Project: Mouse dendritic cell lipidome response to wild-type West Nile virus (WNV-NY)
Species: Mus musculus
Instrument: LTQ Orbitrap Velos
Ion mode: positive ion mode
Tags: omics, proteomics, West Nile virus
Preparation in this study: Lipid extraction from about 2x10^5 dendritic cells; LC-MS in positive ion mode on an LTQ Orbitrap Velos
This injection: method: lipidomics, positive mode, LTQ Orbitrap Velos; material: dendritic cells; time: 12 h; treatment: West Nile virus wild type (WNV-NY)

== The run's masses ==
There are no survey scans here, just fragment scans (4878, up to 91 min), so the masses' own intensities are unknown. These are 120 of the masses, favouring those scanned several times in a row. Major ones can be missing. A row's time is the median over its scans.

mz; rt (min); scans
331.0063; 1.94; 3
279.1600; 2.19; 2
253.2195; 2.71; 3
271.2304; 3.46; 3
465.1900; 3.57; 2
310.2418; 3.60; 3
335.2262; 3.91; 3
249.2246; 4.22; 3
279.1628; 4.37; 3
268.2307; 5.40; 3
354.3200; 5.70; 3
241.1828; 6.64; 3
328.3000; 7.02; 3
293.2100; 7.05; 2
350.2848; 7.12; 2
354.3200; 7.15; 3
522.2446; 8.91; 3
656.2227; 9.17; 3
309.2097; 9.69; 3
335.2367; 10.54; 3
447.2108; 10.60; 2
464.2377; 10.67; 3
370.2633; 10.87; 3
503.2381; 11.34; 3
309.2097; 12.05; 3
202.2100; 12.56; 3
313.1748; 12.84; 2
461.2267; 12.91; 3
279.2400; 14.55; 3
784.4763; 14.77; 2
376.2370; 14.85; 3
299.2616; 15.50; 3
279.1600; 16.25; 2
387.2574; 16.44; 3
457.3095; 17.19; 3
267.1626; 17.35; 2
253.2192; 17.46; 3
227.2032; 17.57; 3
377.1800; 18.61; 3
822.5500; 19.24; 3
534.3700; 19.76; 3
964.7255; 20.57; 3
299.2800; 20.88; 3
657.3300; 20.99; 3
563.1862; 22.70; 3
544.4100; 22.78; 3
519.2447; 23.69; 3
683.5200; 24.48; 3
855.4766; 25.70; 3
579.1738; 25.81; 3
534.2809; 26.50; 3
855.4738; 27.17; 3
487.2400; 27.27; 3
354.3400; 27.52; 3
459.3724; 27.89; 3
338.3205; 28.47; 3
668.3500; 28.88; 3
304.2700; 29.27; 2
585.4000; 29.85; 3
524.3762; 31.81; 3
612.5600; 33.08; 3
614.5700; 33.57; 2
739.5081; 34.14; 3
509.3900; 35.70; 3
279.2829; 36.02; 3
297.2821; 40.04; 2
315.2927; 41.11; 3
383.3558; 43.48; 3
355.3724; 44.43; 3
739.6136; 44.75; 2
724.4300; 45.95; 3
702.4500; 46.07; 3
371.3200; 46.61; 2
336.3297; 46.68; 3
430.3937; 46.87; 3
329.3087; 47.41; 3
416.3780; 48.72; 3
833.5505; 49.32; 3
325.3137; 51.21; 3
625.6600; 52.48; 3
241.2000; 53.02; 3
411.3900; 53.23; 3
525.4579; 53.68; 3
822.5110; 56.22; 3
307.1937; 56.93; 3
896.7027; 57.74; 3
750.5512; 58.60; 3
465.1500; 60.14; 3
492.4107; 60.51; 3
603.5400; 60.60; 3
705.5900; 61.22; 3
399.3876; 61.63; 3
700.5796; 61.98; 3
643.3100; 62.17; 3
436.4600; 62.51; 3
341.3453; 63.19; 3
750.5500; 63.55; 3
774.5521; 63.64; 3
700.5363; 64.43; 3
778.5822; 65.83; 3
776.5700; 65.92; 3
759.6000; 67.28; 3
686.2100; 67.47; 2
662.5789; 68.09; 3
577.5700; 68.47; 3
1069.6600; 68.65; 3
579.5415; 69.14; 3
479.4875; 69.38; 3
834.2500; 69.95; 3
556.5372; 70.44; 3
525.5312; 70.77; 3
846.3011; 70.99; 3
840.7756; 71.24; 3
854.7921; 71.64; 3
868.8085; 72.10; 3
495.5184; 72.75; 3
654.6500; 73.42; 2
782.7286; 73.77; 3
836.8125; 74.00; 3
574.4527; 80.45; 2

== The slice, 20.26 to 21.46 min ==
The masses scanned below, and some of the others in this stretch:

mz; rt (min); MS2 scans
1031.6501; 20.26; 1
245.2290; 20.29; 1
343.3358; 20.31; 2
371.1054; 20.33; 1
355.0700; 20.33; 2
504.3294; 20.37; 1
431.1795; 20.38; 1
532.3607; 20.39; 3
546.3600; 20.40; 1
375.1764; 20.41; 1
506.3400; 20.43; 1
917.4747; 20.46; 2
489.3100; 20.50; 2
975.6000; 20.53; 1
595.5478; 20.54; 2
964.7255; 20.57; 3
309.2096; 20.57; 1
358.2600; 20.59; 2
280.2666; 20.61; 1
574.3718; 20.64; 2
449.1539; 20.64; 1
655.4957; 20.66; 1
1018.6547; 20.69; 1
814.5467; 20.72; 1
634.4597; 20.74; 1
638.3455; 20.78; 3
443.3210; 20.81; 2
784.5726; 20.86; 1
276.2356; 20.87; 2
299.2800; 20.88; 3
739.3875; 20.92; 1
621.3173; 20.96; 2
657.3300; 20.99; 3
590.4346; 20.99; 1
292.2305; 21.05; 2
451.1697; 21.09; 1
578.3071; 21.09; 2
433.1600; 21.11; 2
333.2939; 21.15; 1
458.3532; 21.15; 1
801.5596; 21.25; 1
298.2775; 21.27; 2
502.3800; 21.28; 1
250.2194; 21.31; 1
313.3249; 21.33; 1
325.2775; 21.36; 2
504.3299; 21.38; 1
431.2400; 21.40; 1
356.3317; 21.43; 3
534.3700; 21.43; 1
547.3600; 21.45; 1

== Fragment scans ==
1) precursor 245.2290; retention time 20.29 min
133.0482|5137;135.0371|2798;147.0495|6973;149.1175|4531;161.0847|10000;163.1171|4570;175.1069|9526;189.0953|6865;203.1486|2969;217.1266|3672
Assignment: Ion formula C18H29+; adduct and structure open. A better scan would help confirm this. Some main peaks are unassigned, so the spectrum may be mixed.

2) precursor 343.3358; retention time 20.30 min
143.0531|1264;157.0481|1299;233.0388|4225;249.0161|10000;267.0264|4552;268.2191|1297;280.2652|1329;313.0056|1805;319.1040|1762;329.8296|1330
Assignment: Tentative composition C20H43N2O2+. A better scan would help confirm this.

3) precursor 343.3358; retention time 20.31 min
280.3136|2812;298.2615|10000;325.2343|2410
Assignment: Tentative composition C20H43N2O2+. A better scan would help confirm this.

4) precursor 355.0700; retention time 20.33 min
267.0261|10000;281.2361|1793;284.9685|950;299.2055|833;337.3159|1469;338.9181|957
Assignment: Reads as siloxane background ion. A better scan would help confirm this. (p = 0.87)

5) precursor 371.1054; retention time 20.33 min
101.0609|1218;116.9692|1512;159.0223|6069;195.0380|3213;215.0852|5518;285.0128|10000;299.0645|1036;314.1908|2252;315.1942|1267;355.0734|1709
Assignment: Reads as siloxane background ion. A better scan would help confirm this. (p = 0.92)

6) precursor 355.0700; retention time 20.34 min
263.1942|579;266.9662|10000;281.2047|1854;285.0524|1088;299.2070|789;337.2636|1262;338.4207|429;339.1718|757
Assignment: Reads as siloxane background ion. A better scan would help confirm this. (p = 0.86)

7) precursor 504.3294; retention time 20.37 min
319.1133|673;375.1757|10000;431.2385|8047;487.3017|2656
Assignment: Tentative composition C29H47NO4P+. (p = 0.59).
Fragment ions:
319.1133 C17H20O4P+
375.1757 C21H28O4P+
431.2385 C25H36O4P+ loss of C4H11N
487.3017 C29H44O4P+ loss of NH3
Candidates for C29H43O4P [M+NH4]+, with the chance of each:
CC(C)(C)c1cc2c(c(C(C)(C)C)c1)OP(=O)(O)Oc1c(cc(C(C)(C)C)cc1C(C)(C)C)C2, p=47%
something else, p=53%

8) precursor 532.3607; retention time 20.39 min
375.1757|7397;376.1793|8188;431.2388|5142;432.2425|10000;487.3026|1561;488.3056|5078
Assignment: Losses from the precursor: C2H7N to 487.3026. Tentative formulas, best first: C31H50NO6+, score 0.08. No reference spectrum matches.

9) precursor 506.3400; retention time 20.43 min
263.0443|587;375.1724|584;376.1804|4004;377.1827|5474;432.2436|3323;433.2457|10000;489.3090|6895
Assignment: Tentative formulas, best first: C25H48NO9+, score 0.10. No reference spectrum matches.

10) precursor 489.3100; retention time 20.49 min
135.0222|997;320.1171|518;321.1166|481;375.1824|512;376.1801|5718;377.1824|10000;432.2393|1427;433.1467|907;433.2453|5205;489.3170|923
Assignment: Tentative composition C29H44O4P+. The selected precursor is its M+2 isotope peak.

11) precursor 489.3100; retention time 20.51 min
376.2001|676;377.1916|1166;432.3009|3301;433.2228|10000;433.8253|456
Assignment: Tentative composition C29H44O4P+. The selected precursor is its M+2 isotope peak.

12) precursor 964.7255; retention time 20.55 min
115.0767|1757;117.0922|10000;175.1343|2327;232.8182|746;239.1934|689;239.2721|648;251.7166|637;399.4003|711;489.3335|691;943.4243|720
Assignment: [M+NH4]+ of C48H98O17; best candidate, uncertain: CC(O)COC(C)COC(C)COC(C)COC(C)COC(C)COC(C)COC(C)COC(C)COC(C)COC(C)COC(C)COC(C)COC(C)COC(C)COC(C)CO. A better scan would help confirm this. (p = 0.69).
Fragment ions:
115.0767 C6H11O2+
117.0922 C6H13O2+
175.1343 C9H19O3+
399.4003 C29H51+
Candidates for C48H98O17 [M+NH4]+, with the chance of each:
CC(O)COC(C)COC(C)COC(C)COC(C)COC(C)COC(C)COC(C)COC(C)COC(C)COC(C)COC(C)COC(C)COC(C)COC(C)COC(C)CO, p=69%
something else, p=31%

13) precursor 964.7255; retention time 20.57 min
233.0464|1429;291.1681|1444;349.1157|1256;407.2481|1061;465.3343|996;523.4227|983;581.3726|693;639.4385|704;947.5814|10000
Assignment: Ion formula C48H102NO17+; adduct and structure open. A better scan would help confirm this. Some main peaks are unassigned, so the spectrum may be mixed.

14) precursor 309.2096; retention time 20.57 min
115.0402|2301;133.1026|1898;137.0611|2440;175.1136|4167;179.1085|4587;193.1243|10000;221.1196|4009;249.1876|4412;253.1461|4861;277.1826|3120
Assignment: Likely formula C18H28O4 ([M+H]+, ion C18H29O4+). (p = 0.74).
Fragment ions:
115.0402 C5H7O3+
133.1026 C10H13+
137.0611 C8H9O2+
175.1136 C12H15O+
179.1085 C11H15O2+
193.1243 C12H17O2+
221.1196 C13H17O3+ loss of C5H12O
249.1876 C16H25O2+ loss of C2H4O2
253.1461 C14H21O4+ loss of C4H8
277.1826 C17H25O3+ loss of CH4O

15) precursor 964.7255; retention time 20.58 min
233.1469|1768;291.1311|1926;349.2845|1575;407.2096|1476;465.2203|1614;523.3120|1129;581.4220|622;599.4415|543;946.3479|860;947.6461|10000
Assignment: Ion formula C48H102NO17+; adduct and structure open. A better scan would help confirm this. Some main peaks are unassigned, so the spectrum may be mixed.

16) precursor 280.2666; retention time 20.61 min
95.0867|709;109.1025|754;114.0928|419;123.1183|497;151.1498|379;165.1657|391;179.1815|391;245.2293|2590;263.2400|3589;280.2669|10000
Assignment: Probably FA 18:2 amide, C18H33NO, as [M+H]+. (p = 0.71).
Fragment ions:
95.0867 C7H11+
109.1025 C8H13+
114.0928 C6H12NO+
123.1183 C9H15+
151.1498 C11H19+
165.1657 C12H21+
179.1815 C13H23+
245.2293 C18H29+ loss of H2O + NH3
263.2400 C18H31O+ loss of NH3
280.2669 precursor

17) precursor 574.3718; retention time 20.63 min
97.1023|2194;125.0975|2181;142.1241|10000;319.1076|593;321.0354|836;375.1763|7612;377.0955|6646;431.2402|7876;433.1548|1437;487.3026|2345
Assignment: By mass alone: 97.1023 C7H13+. Tentative formulas, best first: C40H48NO2+, score 0.16. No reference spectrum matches.

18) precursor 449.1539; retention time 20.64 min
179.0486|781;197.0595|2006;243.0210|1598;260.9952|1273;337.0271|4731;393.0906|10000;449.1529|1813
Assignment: Losses from the precursor: C4H8 to 393.0906. Tentative formulas, best first: C16H25N4O11+, score 0.15. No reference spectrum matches.

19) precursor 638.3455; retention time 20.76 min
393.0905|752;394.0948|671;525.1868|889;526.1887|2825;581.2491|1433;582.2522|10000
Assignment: Tentative composition C33H54NO7P2+. This ion alone may not settle the call. Some main peaks are unassigned, so the spectrum may be mixed.

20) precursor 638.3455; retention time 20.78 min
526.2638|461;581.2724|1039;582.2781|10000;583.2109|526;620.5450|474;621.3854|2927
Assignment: Tentative formulas, best first: C29H52NO14+, score 0.09. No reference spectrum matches.

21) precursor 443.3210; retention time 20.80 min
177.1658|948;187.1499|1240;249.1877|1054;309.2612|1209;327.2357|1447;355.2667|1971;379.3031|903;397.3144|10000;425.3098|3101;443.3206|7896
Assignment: Likely formula C28H42O4 ([M+H]+, ion C28H43O4+). (p = 0.76).
Fragment ions:
177.1658 C13H21+
187.1499 C14H19+
249.1877 C16H25O2+
309.2612 C23H33+
327.2357 C22H31O2+
355.2667 C24H35O2+ loss of C4H8O2
379.3031 C27H39O+ loss of CH2O2 + H2O
397.3144 C27H41O2+ loss of CH2O2
425.3098 C28H41O3+ loss of H2O
443.3206 precursor

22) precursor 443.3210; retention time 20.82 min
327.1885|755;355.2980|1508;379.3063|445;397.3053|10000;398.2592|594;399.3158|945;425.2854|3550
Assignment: Ion formula C28H43O4+; adduct and structure open. A better scan would help confirm this. Some main peaks are unassigned, so the spectrum may be mixed.

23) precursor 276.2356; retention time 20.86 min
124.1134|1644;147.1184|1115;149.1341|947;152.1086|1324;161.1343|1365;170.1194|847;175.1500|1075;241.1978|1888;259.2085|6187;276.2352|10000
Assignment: Tentatively the lipid FA 18:4 amide (C18H29NO, [M+H]+). (p = 0.75).
Fragment ions:
124.1134 C8H14N+
147.1184 C11H15+
149.1341 C11H17+
152.1086 C9H14NO+
161.1343 C12H17+
175.1500 C13H19+
241.1978 C18H25+ loss of H2O + NH3
259.2085 C18H27O+ loss of NH3
276.2352 precursor

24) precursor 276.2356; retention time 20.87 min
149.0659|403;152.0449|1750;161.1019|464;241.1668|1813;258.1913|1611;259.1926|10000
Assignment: Tentative composition C18H30NO+. A better scan would help confirm this.

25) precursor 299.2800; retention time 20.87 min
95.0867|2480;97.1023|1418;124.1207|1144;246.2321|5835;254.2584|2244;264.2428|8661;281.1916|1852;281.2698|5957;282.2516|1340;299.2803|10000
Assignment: Tentative composition C18H36NO2+. The selected precursor is its M+1 isotope peak.

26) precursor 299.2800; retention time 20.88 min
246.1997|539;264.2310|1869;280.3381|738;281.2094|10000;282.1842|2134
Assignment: Tentative composition C18H36NO2+. The selected precursor is its M+1 isotope peak.

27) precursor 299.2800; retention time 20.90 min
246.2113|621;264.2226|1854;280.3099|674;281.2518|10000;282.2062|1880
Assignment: Tentative composition C18H36NO2+. The selected precursor is its M+1 isotope peak. (p = 0.60)

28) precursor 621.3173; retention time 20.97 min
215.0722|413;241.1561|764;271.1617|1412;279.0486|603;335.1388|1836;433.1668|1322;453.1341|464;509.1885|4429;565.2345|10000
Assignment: Ion formula C33H51O7P2+; adduct and structure open. A better scan would help confirm this.

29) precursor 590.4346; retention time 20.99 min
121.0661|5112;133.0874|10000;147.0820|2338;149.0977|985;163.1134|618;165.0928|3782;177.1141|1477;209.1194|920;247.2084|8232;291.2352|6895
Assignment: Tentatively CCCCCCCCCc1ccc(OCCOCCOCCOCCOCCOCCOCCOCCO)cc1 or a related isomer (C31H56O9, [M+NH4]+). (p = 0.52).
Fragment ions:
121.0661 C8H9O+
147.0820 C10H11O+
149.0977 C10H13O+
163.1134 C11H15O+
165.0928 C10H13O2+
209.1194 C12H17O3+
247.2084 C17H27O+
291.2352 C19H31O2+
Candidates for C31H56O9 [M+NH4]+, with the chance of each:
CCCCCCCCCc1ccc(OCCOCCOCCOCCOCCOCCOCCOCCO)cc1, p=29%
CCC(C)CCC(CC)c1ccc(OCCOCCOCCOCCOCCOCCOCCOCCO)cc1, p=4%
CCCCCCC(C)(C)c1ccc(OCCOCCOCCOCCOCCOCCOCCOCCO)cc1, p=4%
CCCCC(CCCC)c1ccc(OCCOCCOCCOCCOCCOCCOCCOCCO)cc1, p=3%
something else, p=60%

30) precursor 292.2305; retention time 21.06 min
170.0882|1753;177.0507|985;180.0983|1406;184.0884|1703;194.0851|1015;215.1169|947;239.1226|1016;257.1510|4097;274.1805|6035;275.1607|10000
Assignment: Ion formula C18H30NO2+; adduct and structure open. A better scan would help confirm this. Some main peaks are unassigned, so the spectrum may be mixed.

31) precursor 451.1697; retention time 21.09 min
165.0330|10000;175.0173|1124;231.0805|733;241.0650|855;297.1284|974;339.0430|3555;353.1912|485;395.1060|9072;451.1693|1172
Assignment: Tentative composition C19H33O8P2+. (p = 0.51).
Fragment ions:
165.0330 C5H10O4P+
175.0173 C6H8O4P+
297.1284 C15H22O4P+
339.0430 C11H17O8P2+
353.1912 C19H30O4P+ loss of H3PO4
395.1060 C15H25O8P2+ loss of C4H8
451.1693 precursor

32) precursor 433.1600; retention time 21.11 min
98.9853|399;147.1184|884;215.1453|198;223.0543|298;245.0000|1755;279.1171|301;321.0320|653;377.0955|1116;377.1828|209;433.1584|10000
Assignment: Losses from the precursor: C4H8 to 377.0955. Tentative formulas, best first: C26H26O4P+, score 0.74. The first would be C26H25O4P as [M+H]+. Under C26H26O4P+: assigned product ions: 377.0955 C22H18O4P+, 321.0320 C18H10O4P+, 215.1453 C15H19O+, 147.1184 C11H15+, 98.9853 H4O4P+. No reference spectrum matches.

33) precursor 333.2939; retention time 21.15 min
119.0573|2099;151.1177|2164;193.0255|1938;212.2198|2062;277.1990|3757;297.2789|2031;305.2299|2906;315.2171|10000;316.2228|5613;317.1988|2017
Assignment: Tentative composition C21H37N2O+. A better scan would help confirm this.

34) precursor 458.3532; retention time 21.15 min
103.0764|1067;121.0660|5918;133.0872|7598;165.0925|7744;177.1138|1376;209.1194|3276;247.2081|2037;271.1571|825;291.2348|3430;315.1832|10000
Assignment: Tentatively CCCCCCC(C)(C)c1ccc(OCCOCCOCCOCCOCCO)cc1 or a related isomer (C25H44O6, [M+NH4]+). (p = 0.52). Class: Benzene and substituted derivatives.
Fragment ions:
103.0764 C5H11O2+
121.0660 C8H9O+
165.0925 C10H13O2+
209.1194 C12H17O3+
247.2081 C17H27O+
271.1571 C14H23O5+
315.1832 C16H27O6+
Candidates for C25H44O6 [M+NH4]+, with the chance of each:
CCCCCCC(C)(C)c1ccc(OCCOCCOCCOCCOCCO)cc1, p=39%
CCCCCCCCCc1ccc(OCCOCCOCCOCCOCCO)cc1, p=11%
CCCCCC(C)(CC)c1ccc(OCCOCCOCCOCCOCCO)cc1, p=4%
CCC(C)CCC(CC)c1ccc(OCCOCCOCCOCCOCCO)cc1, p=4%
something else, p=42%

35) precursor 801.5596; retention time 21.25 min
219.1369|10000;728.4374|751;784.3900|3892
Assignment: Tentative composition C48H73N4O6+. This ion alone may not settle the call. (p = 0.59).
Fragment ions:
219.1369 C9H19N2O4+

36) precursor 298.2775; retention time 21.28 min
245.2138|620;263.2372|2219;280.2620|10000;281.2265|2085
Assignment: Tentative composition C18H36NO2+.

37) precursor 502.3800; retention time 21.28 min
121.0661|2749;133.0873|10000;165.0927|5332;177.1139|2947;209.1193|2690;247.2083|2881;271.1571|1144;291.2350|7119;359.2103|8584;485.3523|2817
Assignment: Tentatively CCCCCCCCCc1ccc(OCCOCCOCCOCCOCCOCCO)cc1 or a related isomer (C27H48O7, [M+NH4]+). (p = 0.52). Class: Benzene and substituted derivatives.
Fragment ions:
121.0661 C8H9O+
165.0927 C10H13O2+
209.1193 C12H17O3+
247.2083 C17H27O+
271.1571 C14H23O5+
359.2103 C18H31O7+
485.3523 C27H49O7+ loss of NH3
Candidates for C27H48O7 [M+NH4]+, with the chance of each:
CCCCCCCCCc1ccc(OCCOCCOCCOCCOCCOCCO)cc1, p=37%
CCCCCCC(C)(C)c1ccc(OCCOCCOCCOCCOCCOCCO)cc1, p=29%
CCC(C)CCC(CC)c1ccc(OCCOCCOCCOCCOCCOCCO)cc1, p=4%
something else, p=30%

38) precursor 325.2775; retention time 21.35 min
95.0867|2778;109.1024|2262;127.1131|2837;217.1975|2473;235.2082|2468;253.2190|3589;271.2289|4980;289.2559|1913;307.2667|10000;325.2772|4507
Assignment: Likely formula C20H36O3 ([M+H]+, ion C20H37O3+). (p = 0.72).
Fragment ions:
95.0867 C7H11+
109.1024 C8H13+
127.1131 C8H15O+
235.2082 C16H27O+ loss of C4H10O2
253.2190 C16H29O2+ loss of C4H8O
271.2289 C16H31O3+ loss of C4H6
289.2559 C20H33O+ loss of 2 H2O
307.2667 C20H35O2+ loss of H2O
325.2772 precursor

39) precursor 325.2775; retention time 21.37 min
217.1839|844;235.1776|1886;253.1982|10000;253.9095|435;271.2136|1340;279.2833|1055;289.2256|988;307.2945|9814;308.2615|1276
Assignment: Ion formula C20H37O3+; adduct and structure open. A better scan would help confirm this. Some main peaks are unassigned, so the spectrum may be mixed.

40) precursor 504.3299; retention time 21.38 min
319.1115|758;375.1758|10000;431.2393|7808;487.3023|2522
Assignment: Tentative composition C29H47NO4P+. (p = 0.59).
Fragment ions:
319.1115 C17H20O4P+
375.1758 C21H28O4P+
431.2393 C25H36O4P+ loss of C4H11N
487.3023 C29H44O4P+ loss of NH3
Candidates for C29H43O4P [M+NH4]+, with the chance of each:
CC(C)(C)c1cc2c(c(C(C)(C)C)c1)OP(=O)(O)Oc1c(cc(C(C)(C)C)cc1C(C)(C)C)C2, p=47%
something else, p=53%

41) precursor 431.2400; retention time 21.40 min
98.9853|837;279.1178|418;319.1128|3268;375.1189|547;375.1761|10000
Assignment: Losses from the precursor: C4H8 to 375.1761. No formula scored well. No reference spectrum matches.

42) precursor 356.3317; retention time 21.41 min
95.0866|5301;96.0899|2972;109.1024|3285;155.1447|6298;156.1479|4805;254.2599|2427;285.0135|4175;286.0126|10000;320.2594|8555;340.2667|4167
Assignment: No formula scored well. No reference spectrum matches.

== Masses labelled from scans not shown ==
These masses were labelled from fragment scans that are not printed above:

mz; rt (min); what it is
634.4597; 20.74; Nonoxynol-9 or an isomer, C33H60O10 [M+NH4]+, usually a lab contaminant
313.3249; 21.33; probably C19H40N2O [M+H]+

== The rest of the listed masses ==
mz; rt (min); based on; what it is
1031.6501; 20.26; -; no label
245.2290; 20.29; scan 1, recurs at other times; probably C18H29+ (the spectrum may be mixed) (perhaps background, or a peak's tail)
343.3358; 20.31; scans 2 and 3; tentatively C20H43N2O2+
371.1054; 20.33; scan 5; probably a siloxane background ion
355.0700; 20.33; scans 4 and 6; probably a siloxane background ion
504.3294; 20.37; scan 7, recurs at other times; tentatively C29H47NO4P+ (perhaps background, or a peak's tail)
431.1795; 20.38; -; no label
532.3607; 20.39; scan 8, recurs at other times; no label (perhaps background, or a peak's tail)
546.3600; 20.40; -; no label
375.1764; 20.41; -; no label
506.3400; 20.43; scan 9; no label
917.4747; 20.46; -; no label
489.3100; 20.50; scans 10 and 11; perhaps an isotope peak of C29H44O4P+
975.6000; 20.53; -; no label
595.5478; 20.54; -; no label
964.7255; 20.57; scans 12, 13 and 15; tentatively CC(O)COC(C)COC(C)COC(C)COC(C)COC(C)COC(C)COC(C)COC(C)COC(C)COC(C)COC(C)COC(C)COC(C)COC(C)COC(C)CO, C48H98O17 [M+NH4]+, usually a lab contaminant
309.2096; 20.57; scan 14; probably C18H28O4 [M+H]+
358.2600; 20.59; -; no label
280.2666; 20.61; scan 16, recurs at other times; likely FA 18:2 amide, C18H33NO [M+H]+ (perhaps background, or a peak's tail)
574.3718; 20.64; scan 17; no label
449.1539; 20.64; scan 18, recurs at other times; no label (perhaps background, or a peak's tail)
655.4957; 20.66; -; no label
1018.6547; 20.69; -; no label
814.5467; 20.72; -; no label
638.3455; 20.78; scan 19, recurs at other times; tentatively C33H54NO7P2+ (the spectrum may be mixed) (perhaps background, or a peak's tail)
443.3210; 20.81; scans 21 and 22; probably C28H42O4 [M+H]+
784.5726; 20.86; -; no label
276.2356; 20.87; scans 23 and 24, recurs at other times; tentatively FA 18:4 amide, C18H29NO [M+H]+ (perhaps background, or a peak's tail)
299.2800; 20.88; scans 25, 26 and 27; perhaps an isotope peak of C18H36NO2+
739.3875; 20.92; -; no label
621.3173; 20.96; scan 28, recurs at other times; probably C33H51O7P2+ (perhaps background, or a peak's tail)
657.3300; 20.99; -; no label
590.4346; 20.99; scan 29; tentatively CCCCCCCCCc1ccc(OCCOCCOCCOCCOCCOCCOCCOCCO)cc1 or an isomer, C31H56O9 [M+NH4]+, usually a lab contaminant
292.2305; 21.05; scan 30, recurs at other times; probably C18H30NO2+ (the spectrum may be mixed) (perhaps background, or a peak's tail)
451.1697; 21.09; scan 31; tentatively C19H33O8P2+
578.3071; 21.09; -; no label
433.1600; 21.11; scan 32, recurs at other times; no label (perhaps background, or a peak's tail)
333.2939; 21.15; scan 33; tentatively C21H37N2O+
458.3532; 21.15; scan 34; tentatively CCCCCCC(C)(C)c1ccc(OCCOCCOCCOCCOCCO)cc1 or an isomer, C25H44O6 [M+NH4]+, usually a lab contaminant
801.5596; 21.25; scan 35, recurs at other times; tentatively C48H73N4O6+ (perhaps background, or a peak's tail)
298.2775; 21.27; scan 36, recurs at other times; tentatively C18H36NO2+ (perhaps background, or a peak's tail)
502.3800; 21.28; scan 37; tentatively CCCCCCCCCc1ccc(OCCOCCOCCOCCOCCOCCO)cc1 or an isomer, C27H48O7 [M+NH4]+, usually a lab contaminant
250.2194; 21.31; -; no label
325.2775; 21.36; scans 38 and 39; probably C20H36O3 [M+H]+
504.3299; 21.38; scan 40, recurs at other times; tentatively C29H47NO4P+ (perhaps background, or a peak's tail)
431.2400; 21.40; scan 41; no label
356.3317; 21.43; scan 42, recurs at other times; no label (perhaps background, or a peak's tail)
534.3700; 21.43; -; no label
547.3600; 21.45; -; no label